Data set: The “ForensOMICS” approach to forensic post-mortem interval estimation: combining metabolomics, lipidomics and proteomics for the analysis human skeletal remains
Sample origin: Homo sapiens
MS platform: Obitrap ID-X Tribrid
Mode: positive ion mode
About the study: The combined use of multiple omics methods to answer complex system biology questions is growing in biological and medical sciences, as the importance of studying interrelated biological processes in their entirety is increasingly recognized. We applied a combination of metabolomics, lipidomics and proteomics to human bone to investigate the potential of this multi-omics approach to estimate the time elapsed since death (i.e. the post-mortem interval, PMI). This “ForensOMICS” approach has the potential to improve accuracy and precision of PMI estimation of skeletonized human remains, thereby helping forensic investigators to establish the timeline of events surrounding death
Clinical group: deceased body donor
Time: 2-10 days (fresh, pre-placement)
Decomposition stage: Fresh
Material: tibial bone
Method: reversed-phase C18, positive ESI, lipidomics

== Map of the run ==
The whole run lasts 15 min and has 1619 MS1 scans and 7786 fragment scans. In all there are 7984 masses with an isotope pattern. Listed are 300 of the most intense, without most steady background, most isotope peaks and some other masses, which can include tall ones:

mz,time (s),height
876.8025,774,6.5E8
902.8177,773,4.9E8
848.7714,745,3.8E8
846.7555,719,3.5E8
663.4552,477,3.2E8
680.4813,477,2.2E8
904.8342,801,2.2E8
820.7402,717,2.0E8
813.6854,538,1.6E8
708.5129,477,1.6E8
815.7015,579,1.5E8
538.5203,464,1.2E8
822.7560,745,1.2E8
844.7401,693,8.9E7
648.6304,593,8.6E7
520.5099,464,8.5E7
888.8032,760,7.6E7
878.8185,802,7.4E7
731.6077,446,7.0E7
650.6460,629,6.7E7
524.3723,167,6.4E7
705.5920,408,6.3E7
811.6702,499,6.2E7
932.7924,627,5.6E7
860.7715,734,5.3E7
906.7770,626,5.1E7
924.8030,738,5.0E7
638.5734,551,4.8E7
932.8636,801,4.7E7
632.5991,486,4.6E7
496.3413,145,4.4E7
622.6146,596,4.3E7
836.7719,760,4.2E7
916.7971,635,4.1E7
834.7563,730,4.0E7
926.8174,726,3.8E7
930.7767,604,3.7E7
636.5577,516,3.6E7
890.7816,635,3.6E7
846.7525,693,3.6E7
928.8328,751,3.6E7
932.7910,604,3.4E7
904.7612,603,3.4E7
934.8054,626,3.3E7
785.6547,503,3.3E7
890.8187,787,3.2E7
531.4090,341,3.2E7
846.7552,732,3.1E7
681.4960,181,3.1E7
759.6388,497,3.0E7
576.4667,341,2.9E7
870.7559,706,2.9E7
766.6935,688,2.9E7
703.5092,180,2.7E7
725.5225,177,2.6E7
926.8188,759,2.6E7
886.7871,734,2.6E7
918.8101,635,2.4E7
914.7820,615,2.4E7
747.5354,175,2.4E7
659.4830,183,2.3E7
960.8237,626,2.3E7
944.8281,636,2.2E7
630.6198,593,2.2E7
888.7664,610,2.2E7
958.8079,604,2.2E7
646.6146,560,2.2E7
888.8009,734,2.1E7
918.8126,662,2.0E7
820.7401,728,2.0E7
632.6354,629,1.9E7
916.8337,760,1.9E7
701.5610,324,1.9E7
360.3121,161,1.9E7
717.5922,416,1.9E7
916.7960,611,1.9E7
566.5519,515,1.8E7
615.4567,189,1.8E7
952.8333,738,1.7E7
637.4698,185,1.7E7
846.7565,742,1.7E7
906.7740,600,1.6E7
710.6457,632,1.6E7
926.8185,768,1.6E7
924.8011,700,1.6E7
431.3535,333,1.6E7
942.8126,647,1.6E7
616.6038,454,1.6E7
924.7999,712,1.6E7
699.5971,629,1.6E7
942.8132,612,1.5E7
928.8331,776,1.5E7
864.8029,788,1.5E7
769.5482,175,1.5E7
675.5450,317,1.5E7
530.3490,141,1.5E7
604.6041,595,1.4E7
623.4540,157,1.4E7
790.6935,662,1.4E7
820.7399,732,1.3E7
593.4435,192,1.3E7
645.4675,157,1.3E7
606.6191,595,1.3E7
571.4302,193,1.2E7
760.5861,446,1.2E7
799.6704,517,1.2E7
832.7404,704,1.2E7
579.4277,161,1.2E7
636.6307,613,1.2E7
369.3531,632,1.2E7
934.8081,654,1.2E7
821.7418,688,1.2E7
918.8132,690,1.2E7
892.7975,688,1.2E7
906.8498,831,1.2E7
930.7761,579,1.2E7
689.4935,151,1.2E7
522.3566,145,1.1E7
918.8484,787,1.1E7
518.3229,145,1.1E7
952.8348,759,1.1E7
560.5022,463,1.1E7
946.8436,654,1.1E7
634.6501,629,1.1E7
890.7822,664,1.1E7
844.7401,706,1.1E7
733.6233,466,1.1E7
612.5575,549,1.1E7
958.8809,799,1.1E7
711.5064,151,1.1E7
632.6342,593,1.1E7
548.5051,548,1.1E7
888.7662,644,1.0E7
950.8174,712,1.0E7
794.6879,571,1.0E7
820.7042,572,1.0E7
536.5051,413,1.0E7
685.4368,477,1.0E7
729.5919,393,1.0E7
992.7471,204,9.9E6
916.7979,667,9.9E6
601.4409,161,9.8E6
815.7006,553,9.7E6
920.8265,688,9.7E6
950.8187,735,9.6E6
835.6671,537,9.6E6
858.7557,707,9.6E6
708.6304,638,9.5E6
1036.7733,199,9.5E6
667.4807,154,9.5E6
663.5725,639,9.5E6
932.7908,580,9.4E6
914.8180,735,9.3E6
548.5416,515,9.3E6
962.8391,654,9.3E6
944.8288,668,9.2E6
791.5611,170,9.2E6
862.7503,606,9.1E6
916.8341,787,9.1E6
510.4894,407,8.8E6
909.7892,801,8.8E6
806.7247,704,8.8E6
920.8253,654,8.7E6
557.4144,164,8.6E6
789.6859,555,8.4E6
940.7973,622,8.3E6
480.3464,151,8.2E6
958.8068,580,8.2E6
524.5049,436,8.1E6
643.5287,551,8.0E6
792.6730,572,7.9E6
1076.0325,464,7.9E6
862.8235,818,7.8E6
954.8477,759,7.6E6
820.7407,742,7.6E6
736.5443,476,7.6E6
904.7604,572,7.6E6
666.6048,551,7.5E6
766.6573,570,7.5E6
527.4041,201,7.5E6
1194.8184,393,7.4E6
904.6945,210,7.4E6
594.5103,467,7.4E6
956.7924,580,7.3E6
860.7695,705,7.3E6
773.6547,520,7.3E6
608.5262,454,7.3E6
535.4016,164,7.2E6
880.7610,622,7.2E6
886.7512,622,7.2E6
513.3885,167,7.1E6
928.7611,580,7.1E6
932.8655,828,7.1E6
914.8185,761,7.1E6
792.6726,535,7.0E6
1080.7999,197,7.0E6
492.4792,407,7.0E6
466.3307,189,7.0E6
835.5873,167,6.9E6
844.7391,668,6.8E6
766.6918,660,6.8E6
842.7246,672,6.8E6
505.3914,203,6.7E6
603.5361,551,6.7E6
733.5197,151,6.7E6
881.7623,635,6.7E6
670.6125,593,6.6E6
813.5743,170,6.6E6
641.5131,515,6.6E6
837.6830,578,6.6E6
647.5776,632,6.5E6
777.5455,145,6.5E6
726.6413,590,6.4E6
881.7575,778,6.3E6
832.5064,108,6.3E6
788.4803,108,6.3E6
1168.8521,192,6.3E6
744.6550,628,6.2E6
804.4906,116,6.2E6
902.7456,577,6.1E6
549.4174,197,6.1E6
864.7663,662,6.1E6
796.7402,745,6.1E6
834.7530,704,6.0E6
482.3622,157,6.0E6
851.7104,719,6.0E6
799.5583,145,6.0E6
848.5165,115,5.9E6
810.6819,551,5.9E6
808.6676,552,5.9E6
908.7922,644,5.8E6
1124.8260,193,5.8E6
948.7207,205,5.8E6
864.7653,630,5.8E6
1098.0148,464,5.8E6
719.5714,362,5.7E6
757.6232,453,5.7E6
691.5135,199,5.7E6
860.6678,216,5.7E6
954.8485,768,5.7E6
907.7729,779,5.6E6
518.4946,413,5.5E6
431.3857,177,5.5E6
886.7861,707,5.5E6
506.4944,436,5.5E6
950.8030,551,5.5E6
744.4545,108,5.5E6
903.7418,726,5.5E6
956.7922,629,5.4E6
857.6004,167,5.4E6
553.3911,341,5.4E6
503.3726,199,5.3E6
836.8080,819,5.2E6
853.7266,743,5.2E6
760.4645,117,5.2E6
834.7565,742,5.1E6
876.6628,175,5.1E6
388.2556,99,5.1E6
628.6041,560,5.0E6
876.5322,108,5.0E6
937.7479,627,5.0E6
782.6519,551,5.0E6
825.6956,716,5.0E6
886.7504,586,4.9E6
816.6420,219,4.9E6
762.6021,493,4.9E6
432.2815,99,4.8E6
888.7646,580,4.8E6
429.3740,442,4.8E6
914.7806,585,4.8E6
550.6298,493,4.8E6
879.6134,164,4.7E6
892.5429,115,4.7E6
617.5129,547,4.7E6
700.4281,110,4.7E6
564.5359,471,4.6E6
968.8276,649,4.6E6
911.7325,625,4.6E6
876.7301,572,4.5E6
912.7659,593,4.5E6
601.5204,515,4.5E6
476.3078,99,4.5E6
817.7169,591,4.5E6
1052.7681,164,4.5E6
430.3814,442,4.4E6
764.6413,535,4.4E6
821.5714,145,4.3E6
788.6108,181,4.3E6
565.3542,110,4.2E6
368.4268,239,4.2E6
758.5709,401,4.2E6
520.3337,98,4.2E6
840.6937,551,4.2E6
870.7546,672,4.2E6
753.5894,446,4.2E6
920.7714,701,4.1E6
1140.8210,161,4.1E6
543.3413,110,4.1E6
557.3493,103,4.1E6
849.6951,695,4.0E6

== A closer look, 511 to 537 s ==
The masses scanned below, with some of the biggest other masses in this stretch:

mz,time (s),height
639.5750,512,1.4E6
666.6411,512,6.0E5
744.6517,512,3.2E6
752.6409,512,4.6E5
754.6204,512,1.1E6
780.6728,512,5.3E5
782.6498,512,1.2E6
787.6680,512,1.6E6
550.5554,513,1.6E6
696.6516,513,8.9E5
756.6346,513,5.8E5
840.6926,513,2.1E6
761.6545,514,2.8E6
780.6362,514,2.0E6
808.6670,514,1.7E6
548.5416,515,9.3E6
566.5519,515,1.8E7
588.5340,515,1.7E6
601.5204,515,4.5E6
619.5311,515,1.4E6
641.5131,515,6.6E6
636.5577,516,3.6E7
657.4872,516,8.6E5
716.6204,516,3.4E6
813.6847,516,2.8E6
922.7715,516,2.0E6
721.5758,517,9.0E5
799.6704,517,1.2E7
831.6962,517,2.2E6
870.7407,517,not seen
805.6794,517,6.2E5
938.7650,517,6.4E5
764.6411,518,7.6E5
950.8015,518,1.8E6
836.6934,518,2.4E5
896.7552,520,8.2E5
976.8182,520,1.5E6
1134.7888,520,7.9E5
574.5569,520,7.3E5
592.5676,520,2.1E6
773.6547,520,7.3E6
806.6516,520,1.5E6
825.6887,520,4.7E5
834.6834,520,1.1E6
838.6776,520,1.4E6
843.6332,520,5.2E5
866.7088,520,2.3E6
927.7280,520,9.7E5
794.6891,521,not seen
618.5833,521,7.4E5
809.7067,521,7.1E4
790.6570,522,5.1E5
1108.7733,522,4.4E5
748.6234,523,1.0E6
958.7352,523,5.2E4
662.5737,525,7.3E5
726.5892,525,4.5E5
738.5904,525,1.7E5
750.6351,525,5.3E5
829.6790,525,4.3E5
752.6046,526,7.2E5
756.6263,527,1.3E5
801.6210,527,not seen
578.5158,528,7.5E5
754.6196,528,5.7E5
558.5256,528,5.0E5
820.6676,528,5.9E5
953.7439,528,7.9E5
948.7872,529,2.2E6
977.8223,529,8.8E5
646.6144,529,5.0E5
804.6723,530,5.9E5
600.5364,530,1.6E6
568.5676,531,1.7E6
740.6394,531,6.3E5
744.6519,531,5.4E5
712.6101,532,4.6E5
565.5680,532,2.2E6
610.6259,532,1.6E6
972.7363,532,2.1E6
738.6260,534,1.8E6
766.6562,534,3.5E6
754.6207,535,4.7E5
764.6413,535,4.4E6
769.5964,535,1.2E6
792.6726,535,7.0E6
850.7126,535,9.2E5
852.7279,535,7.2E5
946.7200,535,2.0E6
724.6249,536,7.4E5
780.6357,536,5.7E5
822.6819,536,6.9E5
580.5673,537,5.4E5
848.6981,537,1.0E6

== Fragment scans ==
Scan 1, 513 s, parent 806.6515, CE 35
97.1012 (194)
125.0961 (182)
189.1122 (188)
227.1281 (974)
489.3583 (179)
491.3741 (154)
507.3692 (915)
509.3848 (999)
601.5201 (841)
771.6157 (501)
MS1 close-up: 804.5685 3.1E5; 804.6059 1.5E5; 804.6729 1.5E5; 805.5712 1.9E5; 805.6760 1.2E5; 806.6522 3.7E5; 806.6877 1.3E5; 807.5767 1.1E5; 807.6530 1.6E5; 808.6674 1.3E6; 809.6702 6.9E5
Best ion formula, uncertain: C48H88NO8+.
Peaks:
771.6157: C48H83O7+ (H2O + NH3 lost)
601.5201: C39H69O4+
509.3848: C30H53O6+
507.3692: C30H51O6+
491.3741: C30H51O5+
489.3583: C30H49O5+
227.1281: C12H19O4+
189.1122: C9H17O4+
125.0961: C8H13O+
97.1012: C7H13+

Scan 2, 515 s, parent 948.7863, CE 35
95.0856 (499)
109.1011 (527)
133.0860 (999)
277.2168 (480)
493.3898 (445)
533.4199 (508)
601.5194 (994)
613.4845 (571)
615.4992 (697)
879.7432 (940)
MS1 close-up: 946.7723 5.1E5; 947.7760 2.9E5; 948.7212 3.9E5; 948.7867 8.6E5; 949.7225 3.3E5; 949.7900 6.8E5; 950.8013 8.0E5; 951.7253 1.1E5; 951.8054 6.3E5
Best ion formula, uncertain: C57H106NO9+. Estimated probability 0.69.
Peaks:
615.4992: C39H67O5+
601.5194: C39H69O4+
533.4199: C33H57O5+
493.3898: C30H53O5+
277.2168: C18H29O2+
109.1011: C8H13+
95.0856: C7H11+

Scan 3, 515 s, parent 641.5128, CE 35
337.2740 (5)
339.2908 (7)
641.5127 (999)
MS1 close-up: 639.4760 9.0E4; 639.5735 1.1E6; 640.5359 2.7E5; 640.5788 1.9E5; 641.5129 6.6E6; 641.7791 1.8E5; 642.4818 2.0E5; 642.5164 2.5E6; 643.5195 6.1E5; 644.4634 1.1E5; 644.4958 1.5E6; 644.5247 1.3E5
Best ion formula, uncertain: C39H70NaO5+.
Peaks:
641.5127: C39H70NaO5+ precursor
339.2908: C21H39O3+
337.2740: C21H37O3+

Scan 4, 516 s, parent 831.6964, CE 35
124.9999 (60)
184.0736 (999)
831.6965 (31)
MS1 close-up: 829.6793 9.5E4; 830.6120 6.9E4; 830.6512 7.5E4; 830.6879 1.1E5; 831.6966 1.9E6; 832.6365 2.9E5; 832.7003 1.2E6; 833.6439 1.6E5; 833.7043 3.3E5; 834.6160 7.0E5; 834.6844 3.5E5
Likely formula C47H95N2O7P ([M+H]+, ion C47H96N2O7P+). Estimated probability 0.82.
Peaks:
831.6965: C47H96N2O7P+ precursor
184.0736: C5H15NO4P+
124.9999: C2H6O4P+

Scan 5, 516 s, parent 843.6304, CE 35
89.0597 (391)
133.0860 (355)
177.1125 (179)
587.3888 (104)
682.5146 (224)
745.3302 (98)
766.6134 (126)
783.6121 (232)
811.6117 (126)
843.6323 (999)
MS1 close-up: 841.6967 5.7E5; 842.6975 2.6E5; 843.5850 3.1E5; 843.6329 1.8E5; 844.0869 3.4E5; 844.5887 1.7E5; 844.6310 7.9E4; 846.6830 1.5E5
Best ion formula, uncertain: C49H88NaO9+. The spectrum may be mixed.
Peaks:
843.6323: C49H88NaO9+ precursor
783.6121: C47H84NaO7+ (C2H4O2 lost)
766.6134: C49H82O6+•
682.5146: C41H71NaO6+•

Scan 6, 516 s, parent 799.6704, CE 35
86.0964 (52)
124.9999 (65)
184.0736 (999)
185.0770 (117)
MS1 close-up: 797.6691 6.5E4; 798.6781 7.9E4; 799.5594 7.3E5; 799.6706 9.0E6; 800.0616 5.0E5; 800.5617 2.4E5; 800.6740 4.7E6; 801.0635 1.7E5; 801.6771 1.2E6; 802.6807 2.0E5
Level 3: SM 41:2;O2 | C46H91N2O6P | [M+H]+. Sum composition; the individual chains are not resolved.
Peaks:
184.0736: C5H15NO4P+
124.9999: C2H6O4P+
86.0964: C5H12N+

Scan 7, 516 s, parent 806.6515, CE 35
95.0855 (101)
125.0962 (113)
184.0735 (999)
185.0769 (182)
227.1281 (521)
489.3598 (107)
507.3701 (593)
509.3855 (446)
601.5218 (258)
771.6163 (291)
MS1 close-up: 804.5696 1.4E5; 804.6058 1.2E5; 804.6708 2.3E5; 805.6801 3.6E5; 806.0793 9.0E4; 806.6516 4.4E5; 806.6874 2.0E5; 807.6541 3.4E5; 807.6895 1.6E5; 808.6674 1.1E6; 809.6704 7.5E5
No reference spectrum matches. No formula scored well. Low-mass fragments fit 125.0962 C8H13O+, 95.0855 C7H11+.

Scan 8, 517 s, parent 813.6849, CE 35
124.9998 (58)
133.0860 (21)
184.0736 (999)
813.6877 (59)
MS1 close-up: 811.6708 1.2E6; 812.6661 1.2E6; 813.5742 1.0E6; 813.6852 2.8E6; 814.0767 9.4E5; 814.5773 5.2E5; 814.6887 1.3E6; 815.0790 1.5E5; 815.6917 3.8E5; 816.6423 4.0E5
SM 42:2;O2, C47H93N2O6P, [M+H]+; sphingomyelin by its class-specific fragments. Sum composition; the individual chains are not resolved.
Peaks:
813.6877: C47H94N2O6P+ precursor
184.0736: C5H15NO4P+
124.9998: C2H6O4P+

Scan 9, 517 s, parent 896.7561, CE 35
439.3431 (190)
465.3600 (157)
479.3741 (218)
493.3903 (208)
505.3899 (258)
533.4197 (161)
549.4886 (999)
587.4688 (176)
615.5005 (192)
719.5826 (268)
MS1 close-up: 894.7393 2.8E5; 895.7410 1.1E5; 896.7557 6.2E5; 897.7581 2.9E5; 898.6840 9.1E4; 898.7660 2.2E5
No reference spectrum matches. No formula scored well.

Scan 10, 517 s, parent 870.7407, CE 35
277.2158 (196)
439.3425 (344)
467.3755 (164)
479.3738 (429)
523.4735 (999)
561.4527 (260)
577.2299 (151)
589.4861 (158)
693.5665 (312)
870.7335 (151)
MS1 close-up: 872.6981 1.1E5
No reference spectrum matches. No formula scored well.

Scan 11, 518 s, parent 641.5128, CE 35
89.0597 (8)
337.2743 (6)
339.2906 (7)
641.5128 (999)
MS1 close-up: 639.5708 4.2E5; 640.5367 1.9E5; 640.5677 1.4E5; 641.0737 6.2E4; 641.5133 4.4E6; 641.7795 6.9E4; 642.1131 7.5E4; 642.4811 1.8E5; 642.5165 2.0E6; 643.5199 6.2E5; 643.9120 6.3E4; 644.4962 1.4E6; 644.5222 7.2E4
Best ion formula, uncertain: C39H70NaO5+.
Peaks:
641.5128: C39H70NaO5+ precursor
339.2906: C21H39O3+
337.2743: C21H37O3+

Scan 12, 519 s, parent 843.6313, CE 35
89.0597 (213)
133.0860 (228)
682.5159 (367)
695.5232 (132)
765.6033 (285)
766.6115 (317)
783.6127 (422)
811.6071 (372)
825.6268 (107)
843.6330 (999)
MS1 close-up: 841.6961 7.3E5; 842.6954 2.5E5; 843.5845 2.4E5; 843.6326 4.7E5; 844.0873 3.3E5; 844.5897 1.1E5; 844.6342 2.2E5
Best ion formula, uncertain: C49H88NaO9+. This scan alone may not settle the call. Estimated probability 0.86. The spectrum may be mixed.
Peaks:
843.6330: C49H88NaO9+ precursor
811.6071: C48H84NaO8+ (CH4O lost)
695.5232: C42H72NaO6+
682.5159: C41H71NaO6+•

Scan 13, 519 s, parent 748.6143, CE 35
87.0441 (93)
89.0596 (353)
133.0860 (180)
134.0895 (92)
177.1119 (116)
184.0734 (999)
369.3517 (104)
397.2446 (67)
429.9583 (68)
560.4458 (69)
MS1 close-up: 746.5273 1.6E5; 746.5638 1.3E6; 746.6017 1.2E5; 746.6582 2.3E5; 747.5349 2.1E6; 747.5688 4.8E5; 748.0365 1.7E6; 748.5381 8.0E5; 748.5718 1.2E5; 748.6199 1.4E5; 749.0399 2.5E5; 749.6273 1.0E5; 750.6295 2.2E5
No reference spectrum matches. No formula scored well. Low-mass fragments fit 89.0596 C4H9O2+, 87.0441 C4H7O2+. Often a marker: 89.0596 (polyethylene glycol unit); isomers are possible. The spectrum may be mixed.

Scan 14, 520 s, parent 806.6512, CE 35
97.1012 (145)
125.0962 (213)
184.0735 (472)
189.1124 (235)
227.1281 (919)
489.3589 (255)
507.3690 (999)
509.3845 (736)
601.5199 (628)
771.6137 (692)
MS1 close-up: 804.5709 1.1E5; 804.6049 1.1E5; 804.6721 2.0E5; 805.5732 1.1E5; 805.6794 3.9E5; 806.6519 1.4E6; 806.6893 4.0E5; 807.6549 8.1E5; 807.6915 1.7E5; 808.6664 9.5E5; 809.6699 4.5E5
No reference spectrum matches. No formula scored well. Neutral losses: H2O + NH3 to 771.6137. Low-mass fragments fit 125.0962 C8H13O+, 97.1012 C7H13+.

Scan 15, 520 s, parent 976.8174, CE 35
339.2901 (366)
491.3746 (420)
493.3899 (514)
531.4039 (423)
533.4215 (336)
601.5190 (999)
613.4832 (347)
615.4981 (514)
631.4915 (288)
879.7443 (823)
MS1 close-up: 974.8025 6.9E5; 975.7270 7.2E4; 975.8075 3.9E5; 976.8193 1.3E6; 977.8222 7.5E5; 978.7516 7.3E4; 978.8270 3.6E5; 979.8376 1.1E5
Best ion formula, uncertain: C59H110NO9+. Estimated probability 0.55.
Peaks:
879.7443: C57H99O6+
631.4915: C39H67O6+
615.4981: C39H67O5+
601.5190: C39H69O4+
493.3899: C30H53O5+
491.3746: C30H51O5+
339.2901: C21H39O3+

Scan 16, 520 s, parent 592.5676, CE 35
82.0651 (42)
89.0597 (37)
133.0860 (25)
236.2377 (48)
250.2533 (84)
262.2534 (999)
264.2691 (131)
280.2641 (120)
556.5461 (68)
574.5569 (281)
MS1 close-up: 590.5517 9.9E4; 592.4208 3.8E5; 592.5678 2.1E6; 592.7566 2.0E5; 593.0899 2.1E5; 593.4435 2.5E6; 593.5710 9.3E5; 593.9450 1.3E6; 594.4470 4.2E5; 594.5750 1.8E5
A weak lead: Cer 38:2;O2, C38H73NO3, [M+H]+. Estimated probability 0.57.
Peaks:
574.5569: C38H72NO2+ (H2O lost)
556.5461: C38H70NO+ (2 H2O lost)
280.2641: C18H34NO+
264.2691: C18H34N+
262.2534: C18H32N+
250.2533: C17H32N+
236.2377: C16H30N+
82.0651: C5H8N+

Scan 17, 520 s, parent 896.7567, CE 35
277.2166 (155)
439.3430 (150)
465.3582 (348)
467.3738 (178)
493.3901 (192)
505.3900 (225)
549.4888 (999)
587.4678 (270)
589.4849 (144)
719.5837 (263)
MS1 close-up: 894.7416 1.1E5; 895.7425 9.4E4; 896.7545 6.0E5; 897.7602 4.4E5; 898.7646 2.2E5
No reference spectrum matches. No formula scored well.

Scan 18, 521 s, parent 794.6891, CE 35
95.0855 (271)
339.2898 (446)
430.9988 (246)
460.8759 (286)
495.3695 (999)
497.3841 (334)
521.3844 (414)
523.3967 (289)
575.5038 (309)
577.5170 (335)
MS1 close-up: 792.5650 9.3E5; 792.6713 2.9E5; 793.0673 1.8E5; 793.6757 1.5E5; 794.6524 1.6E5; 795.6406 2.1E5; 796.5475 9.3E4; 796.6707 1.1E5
Best ion formula, uncertain: C48H92NO7+.
Peaks:
577.5170: C37H69O4+
575.5038: C37H67O4+
497.3841: C29H53O6+
495.3695: C29H51O6+
339.2898: C21H39O3+
95.0855: C7H11+

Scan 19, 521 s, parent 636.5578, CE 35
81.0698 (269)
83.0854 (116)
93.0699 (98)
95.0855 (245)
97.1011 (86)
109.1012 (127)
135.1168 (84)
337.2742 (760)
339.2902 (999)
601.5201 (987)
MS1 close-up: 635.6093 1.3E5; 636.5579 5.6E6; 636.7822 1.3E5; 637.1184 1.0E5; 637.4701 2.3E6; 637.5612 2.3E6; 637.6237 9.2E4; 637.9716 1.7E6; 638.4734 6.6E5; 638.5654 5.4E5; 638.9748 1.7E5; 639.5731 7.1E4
Elutes with scan 3, and together they fit one molecule, C39H70O5, as [M+Na]+ there and [M+NH4]+ here. The fragments point to diacylglycerol: DG 18:1_18:2, C39H70O5, [M+NH4]+. Chain lengths come from the fragments; sn-positions and double-bond positions are open.
Peaks:
601.5201: C39H69O4+ (H2O + NH3 lost)
339.2902: C21H39O3+
337.2742: C21H37O3+
135.1168: C10H15+
109.1012: C8H13+
97.1011: C7H13+
95.0855: C7H11+
93.0699: C7H9+
83.0854: C6H11+
81.0698: C6H9+

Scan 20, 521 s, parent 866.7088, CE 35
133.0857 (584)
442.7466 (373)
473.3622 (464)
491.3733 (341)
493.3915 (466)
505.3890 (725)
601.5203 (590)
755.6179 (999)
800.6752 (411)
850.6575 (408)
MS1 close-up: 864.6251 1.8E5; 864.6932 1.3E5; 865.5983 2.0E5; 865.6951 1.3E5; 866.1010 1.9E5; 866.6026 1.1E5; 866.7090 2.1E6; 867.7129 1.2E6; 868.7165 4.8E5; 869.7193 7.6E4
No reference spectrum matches. No formula scored well.

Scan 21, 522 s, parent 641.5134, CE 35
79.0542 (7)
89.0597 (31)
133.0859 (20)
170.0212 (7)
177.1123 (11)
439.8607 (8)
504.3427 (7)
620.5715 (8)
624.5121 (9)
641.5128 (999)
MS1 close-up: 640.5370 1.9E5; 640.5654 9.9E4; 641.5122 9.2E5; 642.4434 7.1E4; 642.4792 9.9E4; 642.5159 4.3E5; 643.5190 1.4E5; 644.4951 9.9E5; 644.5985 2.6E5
Elutes with scan 19, and the two masses fit one molecule, C39H70O5, as [M+NH4]+ there and [M+Na]+ here. The ion is then C39H70NaO5+.
Peaks:
641.5128: C39H70NaO5+ precursor
170.0212: C7H6O5+•
79.0542: C6H7+

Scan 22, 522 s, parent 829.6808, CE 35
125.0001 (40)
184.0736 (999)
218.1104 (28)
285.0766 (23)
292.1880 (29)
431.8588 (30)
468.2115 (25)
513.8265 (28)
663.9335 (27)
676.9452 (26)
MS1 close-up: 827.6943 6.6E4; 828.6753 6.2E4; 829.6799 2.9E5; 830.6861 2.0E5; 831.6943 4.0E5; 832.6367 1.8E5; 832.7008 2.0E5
Best ion formula, uncertain: C47H94N2O7P+. Estimated probability 0.64.
Peaks:
184.0736: C5H15NO4P+
125.0001: C2H6O4P+

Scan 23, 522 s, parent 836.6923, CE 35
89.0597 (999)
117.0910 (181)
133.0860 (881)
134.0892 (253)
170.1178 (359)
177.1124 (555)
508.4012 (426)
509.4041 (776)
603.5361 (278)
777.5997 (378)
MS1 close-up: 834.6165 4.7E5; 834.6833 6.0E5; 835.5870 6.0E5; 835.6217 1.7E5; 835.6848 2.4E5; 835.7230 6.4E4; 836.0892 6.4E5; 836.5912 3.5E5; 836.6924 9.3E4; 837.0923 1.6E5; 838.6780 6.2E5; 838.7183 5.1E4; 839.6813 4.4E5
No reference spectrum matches. No formula scored well. Low-mass fragments fit 170.1178 C9H16NO2+, 117.0910 C6H13O2+, 89.0597 C4H9O2+. Often a marker: 89.0597 (polyethylene glycol unit); isomers are possible. The spectrum may be mixed.

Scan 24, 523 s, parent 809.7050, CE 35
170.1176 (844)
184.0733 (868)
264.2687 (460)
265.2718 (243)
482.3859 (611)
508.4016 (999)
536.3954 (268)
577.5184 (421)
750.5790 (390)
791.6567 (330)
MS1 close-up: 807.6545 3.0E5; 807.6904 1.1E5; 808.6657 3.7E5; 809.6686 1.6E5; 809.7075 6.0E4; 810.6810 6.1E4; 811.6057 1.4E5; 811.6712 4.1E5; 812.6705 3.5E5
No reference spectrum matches. No formula scored well. Low-mass fragments fit 170.1176 C9H16NO2+. The spectrum may be mixed.

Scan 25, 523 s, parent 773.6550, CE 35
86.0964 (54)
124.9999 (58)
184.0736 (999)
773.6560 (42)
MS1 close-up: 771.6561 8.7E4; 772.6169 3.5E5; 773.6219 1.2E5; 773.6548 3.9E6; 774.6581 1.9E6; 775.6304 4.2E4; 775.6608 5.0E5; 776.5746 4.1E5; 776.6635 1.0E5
Likely formula C44H89N2O6P ([M+H]+, ion C44H90N2O6P+). Estimated probability 0.95. Class: Sphingolipids.
Peaks:
773.6560: C44H90N2O6P+ precursor
184.0736: C5H15NO4P+
124.9999: C2H6O4P+
86.0964: C5H12N+

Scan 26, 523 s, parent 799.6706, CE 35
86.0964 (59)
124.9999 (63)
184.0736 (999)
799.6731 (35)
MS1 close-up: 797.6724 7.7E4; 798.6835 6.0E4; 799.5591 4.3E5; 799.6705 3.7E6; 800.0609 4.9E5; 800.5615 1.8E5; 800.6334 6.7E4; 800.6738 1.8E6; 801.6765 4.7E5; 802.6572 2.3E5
Lipid SM 41:2;O2 (C46H91N2O6P, [M+H]+); chains and positions are not fixed. Estimated probability 0.97.
Peaks:
799.6731: C46H92N2O6P+ precursor
184.0736: C5H15NO4P+
124.9999: C2H6O4P+
86.0964: C5H12N+

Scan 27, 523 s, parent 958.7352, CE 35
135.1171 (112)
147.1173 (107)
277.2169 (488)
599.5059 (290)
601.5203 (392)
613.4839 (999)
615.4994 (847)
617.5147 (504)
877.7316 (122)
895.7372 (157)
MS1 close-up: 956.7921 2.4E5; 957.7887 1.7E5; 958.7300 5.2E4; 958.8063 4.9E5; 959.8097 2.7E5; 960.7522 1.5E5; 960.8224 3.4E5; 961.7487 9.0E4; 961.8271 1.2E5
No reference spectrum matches. No formula scored well. Low-mass fragments fit 147.1173 C11H15+, 135.1171 C10H15+. The spectrum may be mixed.

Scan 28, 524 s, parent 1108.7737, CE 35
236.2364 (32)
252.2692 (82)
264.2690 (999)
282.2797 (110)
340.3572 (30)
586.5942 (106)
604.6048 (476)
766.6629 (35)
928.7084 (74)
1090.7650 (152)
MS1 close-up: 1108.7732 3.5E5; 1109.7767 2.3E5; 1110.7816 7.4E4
Likely formula C58H109NO18 ([M+H]+, ion C58H110NO18+). Estimated probability 0.99. Class: Sphingolipids.
Peaks:
1090.7650: C58H108NO17+ (H2O lost)
928.7084: C52H98NO12+
282.2797: C18H36NO+
264.2690: C18H34N+
252.2692: C17H34N+
Chance of each structure for C58H109NO18 [M+H]+:
CCCCCCCCCCCCCC=CC(O)C(COC1OC(CO)C(OC2OC(CO)C(OC3OC(CO)C(O)C(O)C3O)C(O)C2O)C(O)C1O)NC(=O)CCCCCCCCCCCCCCCCCCCCC (0.29)
CCCCCCCCCCCCCC=CC(O)C(COC1OC(COC2OC(CO)C(OC3OC(CO)C(O)C(O)C3O)C(O)C2O)C(O)C(O)C1O)NC(=O)CCCCCCCCCCCCCCCCCCCCC (0.10)
iGb3Cer d18:1/22:0, CCCCCCCCCCCCCC=CC(O)C(COC1OC(CO)C(OC2OC(CO)C(O)C(OC3OC(CO)C(O)C(O)C3O)C2O)C(O)C1O)NC(=O)CCCCCCCCCCCCCCCCCCCCC (0.06)
something else (0.55)

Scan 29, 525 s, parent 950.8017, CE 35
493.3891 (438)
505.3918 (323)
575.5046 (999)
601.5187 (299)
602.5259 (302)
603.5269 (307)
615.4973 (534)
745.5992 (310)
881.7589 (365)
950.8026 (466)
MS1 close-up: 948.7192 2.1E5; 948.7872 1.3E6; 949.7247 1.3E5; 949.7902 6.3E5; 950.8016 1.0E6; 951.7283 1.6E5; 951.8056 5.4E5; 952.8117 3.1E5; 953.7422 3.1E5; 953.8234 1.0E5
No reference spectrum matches. No formula scored well.

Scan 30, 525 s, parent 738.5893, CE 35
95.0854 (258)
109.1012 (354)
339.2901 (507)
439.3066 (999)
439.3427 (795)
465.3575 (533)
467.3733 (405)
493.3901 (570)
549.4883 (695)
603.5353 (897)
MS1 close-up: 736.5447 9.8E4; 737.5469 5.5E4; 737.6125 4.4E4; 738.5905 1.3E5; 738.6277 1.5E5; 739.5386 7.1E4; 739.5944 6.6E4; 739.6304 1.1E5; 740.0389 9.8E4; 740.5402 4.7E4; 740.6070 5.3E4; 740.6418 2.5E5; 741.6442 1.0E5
Best ion formula, uncertain: C43H80NO8+.
Peaks:
603.5353: C39H71O4+
549.4883: C35H65O4+
493.3901: C30H53O5+
467.3733: C28H51O5+
465.3575: C28H49O5+
439.3427: C26H47O5+
439.3066: C25H43O6+
339.2901: C21H39O3+
109.1012: C8H13+
95.0854: C7H11+

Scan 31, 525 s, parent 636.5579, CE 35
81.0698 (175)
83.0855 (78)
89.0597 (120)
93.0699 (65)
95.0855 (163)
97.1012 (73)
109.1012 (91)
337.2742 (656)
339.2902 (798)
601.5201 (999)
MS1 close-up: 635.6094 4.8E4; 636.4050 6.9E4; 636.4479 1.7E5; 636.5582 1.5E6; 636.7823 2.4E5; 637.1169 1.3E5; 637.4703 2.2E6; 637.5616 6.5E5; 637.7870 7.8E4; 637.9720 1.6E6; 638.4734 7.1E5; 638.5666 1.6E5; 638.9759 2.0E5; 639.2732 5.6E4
Comes out with scan 3, and together they fit one molecule, C39H70O5, as [M+Na]+ there and [M+NH4]+ here. diacylglycerol; DG 18:1_18:2; C39H70O5; [M+NH4]+. Double-bond positions are not determined.
Peaks:
601.5201: C39H69O4+ (H2O + NH3 lost)
339.2902: C21H39O3+
337.2742: C21H37O3+
109.1012: C8H13+
97.1012: C7H13+
95.0855: C7H11+
93.0699: C7H9+
83.0855: C6H11+
81.0698: C6H9+

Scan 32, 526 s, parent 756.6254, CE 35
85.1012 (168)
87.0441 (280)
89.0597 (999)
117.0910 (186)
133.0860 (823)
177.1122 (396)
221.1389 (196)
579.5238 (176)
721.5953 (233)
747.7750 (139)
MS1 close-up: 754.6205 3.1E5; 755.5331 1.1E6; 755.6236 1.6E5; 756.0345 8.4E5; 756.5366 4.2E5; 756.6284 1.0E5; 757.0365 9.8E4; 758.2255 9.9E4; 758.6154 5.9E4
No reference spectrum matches. No formula scored well. Low-mass fragments fit 117.0910 C6H13O2+, 89.0597 C4H9O2+, 87.0441 C4H7O2+, 85.1012 C6H13+. Often a marker: 89.0597 (polyethylene glycol unit); isomers are possible. The spectrum may be mixed.

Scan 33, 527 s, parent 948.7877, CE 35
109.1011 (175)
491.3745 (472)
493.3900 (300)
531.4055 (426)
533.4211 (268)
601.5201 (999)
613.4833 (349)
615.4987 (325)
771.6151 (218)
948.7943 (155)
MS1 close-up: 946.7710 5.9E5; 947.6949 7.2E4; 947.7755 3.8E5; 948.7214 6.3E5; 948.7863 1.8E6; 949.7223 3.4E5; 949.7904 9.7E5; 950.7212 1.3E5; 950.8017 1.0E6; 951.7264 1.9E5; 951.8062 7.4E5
Best ion formula, uncertain: C57H106NO9+.
Peaks:
948.7943: C57H106NO9+ precursor
615.4987: C39H67O5+
601.5201: C39H69O4+
533.4211: C33H57O5+
531.4055: C33H55O5+
493.3900: C30H53O5+
491.3745: C30H51O5+
109.1011: C8H13+

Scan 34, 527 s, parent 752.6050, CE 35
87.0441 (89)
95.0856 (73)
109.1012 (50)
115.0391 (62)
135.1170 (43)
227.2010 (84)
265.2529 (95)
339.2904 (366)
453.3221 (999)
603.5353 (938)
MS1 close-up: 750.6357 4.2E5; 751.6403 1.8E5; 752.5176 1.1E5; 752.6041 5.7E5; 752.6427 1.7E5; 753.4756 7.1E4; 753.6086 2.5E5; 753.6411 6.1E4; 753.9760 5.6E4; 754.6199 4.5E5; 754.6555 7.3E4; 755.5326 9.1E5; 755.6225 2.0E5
Best ion formula, uncertain: C44H82NO8+.
Peaks:
603.5353: C39H71O4+
453.3221: C26H45O6+
339.2904: C21H39O3+
265.2529: C18H33O+
227.2010: C14H27O2+
135.1170: C10H15+
115.0391: C5H7O3+
109.1012: C8H13+
95.0856: C7H11+
87.0441: C4H7O2+

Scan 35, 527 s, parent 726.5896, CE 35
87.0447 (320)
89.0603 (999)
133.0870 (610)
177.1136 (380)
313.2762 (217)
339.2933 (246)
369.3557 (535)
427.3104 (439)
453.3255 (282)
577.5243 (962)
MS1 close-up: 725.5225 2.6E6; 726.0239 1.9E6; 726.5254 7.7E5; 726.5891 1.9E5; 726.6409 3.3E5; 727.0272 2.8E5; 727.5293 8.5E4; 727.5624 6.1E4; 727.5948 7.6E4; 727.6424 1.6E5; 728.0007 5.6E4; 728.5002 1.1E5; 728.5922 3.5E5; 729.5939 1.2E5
Composition C42H80NO8+; not identified further. This scan alone may not settle the call. Estimated probability 0.91. The spectrum may be mixed.
Peaks:
577.5243: C40H67NO+•
339.2933: C24H37N+•
313.2762: C22H35N+•
87.0447: C4H7O2+

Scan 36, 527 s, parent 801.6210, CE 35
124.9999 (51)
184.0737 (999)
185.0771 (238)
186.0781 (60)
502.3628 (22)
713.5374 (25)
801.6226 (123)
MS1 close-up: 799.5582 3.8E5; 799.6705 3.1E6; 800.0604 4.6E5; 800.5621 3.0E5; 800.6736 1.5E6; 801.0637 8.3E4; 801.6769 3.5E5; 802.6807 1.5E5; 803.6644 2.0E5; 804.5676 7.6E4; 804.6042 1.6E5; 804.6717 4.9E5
Tentatively CCCCCC=CCC=CCCCCCCCC(=O)OC(COC(=O)CCCCCCCCCCCCCCCCCCC)COP(=O)(O)OCCN(C)C or a related isomer (C45H86NO8P, [M+H]+). Estimated probability 0.52. Class: Glycerophospholipids. The selected precursor is its M+1 isotope peak.

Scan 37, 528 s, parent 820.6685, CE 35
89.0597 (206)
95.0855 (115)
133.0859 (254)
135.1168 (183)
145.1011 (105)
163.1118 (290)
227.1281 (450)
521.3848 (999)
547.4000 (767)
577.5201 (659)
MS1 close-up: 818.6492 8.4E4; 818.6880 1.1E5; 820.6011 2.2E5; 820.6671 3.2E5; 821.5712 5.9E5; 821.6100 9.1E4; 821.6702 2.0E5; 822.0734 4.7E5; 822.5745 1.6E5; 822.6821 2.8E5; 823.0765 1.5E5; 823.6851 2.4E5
Best ion formula, uncertain: C49H90NO8+.
Peaks:
577.5201: C37H69O4+
547.4000: C33H55O6+
521.3848: C31H53O6+
227.1281: C12H19O4+
163.1118: C11H15O+
145.1011: C11H13+
135.1168: C10H15+
95.0855: C7H11+

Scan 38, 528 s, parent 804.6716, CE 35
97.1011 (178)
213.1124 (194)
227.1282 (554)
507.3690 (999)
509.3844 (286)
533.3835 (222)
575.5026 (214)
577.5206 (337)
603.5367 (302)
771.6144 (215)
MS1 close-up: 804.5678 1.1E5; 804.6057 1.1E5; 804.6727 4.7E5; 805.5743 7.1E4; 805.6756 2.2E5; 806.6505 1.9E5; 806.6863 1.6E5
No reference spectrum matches. No formula scored well. Low-mass fragments fit 97.1011 C7H13+.

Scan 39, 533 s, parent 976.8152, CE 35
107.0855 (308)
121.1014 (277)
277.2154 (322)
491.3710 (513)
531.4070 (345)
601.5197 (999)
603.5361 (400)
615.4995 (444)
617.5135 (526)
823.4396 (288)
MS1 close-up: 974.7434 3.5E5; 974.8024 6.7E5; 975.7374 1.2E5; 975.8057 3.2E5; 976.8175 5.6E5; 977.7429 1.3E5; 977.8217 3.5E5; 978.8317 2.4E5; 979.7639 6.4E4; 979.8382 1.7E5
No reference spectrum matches. No formula scored well. Low-mass fragments fit 121.1014 C9H13+, 107.0855 C8H11+.

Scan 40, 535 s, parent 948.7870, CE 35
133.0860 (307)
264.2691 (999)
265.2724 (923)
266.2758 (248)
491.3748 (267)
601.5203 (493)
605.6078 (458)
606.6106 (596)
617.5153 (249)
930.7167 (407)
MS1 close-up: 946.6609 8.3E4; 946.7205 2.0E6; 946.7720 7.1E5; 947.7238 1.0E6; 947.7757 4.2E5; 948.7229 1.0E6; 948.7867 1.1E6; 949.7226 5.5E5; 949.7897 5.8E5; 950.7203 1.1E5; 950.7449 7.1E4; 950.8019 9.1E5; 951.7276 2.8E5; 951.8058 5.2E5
Best ion formula, uncertain: C57H106NO9+. This scan alone may not settle the call. Estimated probability 0.85.
Peaks:
617.5153: C39H69O5+
606.6106: C44H78+•
601.5203: C39H69O4+
491.3748: C30H51O5+
264.2691: C18H34N+

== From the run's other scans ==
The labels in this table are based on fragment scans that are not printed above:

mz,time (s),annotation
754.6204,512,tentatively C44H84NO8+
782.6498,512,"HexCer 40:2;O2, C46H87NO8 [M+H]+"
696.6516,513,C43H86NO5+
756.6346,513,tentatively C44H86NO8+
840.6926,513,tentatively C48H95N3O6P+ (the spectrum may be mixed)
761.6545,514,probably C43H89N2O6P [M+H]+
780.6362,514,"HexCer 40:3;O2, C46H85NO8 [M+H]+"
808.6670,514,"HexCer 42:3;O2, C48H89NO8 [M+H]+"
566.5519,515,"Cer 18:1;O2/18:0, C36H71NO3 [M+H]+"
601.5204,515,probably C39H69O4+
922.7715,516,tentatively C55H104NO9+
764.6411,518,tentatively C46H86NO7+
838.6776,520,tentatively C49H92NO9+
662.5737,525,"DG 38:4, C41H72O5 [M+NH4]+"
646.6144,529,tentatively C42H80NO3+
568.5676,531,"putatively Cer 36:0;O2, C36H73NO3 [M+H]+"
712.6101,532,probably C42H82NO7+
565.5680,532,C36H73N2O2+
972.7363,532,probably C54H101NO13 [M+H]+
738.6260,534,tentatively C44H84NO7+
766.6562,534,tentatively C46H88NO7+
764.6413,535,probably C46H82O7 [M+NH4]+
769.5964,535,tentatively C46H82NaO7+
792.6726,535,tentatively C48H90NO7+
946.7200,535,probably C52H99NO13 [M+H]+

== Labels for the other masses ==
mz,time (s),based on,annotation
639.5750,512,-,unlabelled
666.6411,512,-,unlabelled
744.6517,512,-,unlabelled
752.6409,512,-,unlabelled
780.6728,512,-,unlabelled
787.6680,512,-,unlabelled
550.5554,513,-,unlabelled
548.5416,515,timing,probably [M+H-H2O]+ of the molecule that gives 566.5519 (Cer 18:1;O2/18:0)
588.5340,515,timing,probably [M+Na]+ of the molecule that gives 566.5519 (Cer 18:1;O2/18:0)
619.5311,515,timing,probably [M+H]+ of the molecule that gives 636.5577 (DG 18:1_18:2)
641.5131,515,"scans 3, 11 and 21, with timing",probably [M+Na]+ of the molecule that gives 636.5577 (DG 18:1_18:2)
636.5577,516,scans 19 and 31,"DG 18:1_18:2, C39H70O5 [M+NH4]+"
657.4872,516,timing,probably [M+K]+ of the molecule that gives 636.5577 (DG 18:1_18:2)
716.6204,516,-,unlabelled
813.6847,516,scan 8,"SM 42:2;O2, C47H93N2O6P [M+H]+"
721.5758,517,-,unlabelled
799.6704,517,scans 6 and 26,"SM 41:2;O2, C46H91N2O6P [M+H]+"
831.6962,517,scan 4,probably C47H95N2O7P [M+H]+
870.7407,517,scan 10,unlabelled
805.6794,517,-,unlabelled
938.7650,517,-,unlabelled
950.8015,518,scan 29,unlabelled
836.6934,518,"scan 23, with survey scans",probably an isotope peak of 834.6834
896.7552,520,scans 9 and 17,unlabelled
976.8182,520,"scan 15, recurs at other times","tentatively C59H110NO9+ (perhaps background, or a peak's tail)"
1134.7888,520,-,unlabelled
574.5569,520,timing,probably [M+H-H2O]+ of the molecule that gives 592.5676 (tentatively Cer 38:2;O2)
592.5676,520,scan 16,"tentatively Cer 38:2;O2, C38H73NO3 [M+H]+"
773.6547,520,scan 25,probably C44H89N2O6P [M+H]+
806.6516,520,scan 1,tentatively C48H88NO8+
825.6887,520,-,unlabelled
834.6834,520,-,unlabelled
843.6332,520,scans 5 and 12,tentatively C49H88NaO9+ (the spectrum may be mixed)
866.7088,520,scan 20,unlabelled
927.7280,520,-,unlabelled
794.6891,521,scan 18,"tentatively C48H92NO7+ (not in the survey scan, so doubtful)"
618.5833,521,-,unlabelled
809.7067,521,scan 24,unlabelled
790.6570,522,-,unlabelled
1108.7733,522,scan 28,probably C58H109NO18 [M+H]+
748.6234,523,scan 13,unlabelled
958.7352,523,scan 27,unlabelled
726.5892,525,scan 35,probably C42H80NO8+ (the spectrum may be mixed)
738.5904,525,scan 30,tentatively C43H80NO8+
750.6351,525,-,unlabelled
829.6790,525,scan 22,tentatively C47H94N2O7P+
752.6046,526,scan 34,tentatively C44H82NO8+
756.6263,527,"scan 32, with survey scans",probably an isotope peak of 754.6196
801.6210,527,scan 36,"perhaps an isotope peak of C45H87NO8P+ (not in the survey scan, so doubtful)"
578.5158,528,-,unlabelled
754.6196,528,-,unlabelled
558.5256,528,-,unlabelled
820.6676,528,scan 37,tentatively C49H90NO8+
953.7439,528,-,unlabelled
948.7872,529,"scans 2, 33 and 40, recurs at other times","tentatively C57H106NO9+ (perhaps background, or a peak's tail)"
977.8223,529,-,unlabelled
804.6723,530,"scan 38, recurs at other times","unlabelled (perhaps background, or a peak's tail)"
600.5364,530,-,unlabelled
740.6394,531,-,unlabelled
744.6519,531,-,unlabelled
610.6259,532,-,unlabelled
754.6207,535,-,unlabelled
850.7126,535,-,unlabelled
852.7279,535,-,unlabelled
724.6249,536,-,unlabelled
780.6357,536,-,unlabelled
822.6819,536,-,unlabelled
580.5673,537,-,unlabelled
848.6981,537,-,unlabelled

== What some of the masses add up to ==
- At 515 s, 3 masses probably come from one molecule, Cer 18:1;O2/18:0 (C36H71NO3): 566.5519 [M+H]+, 588.5340 [M+Na]+ and 548.5416 [M+H-H2O]+.
- At 516 s, 4 masses probably come from one molecule, DG 18:1_18:2 (C39H70O5): 636.5577 [M+NH4]+, 619.5311 [M+H]+, 641.5131 [M+Na]+ and 657.4872 [M+K]+.
- At 520 s, 2 masses probably come from one molecule, tentatively Cer 38:2;O2 (C38H73NO3): 592.5676 [M+H]+ and 574.5569 [M+H-H2O]+.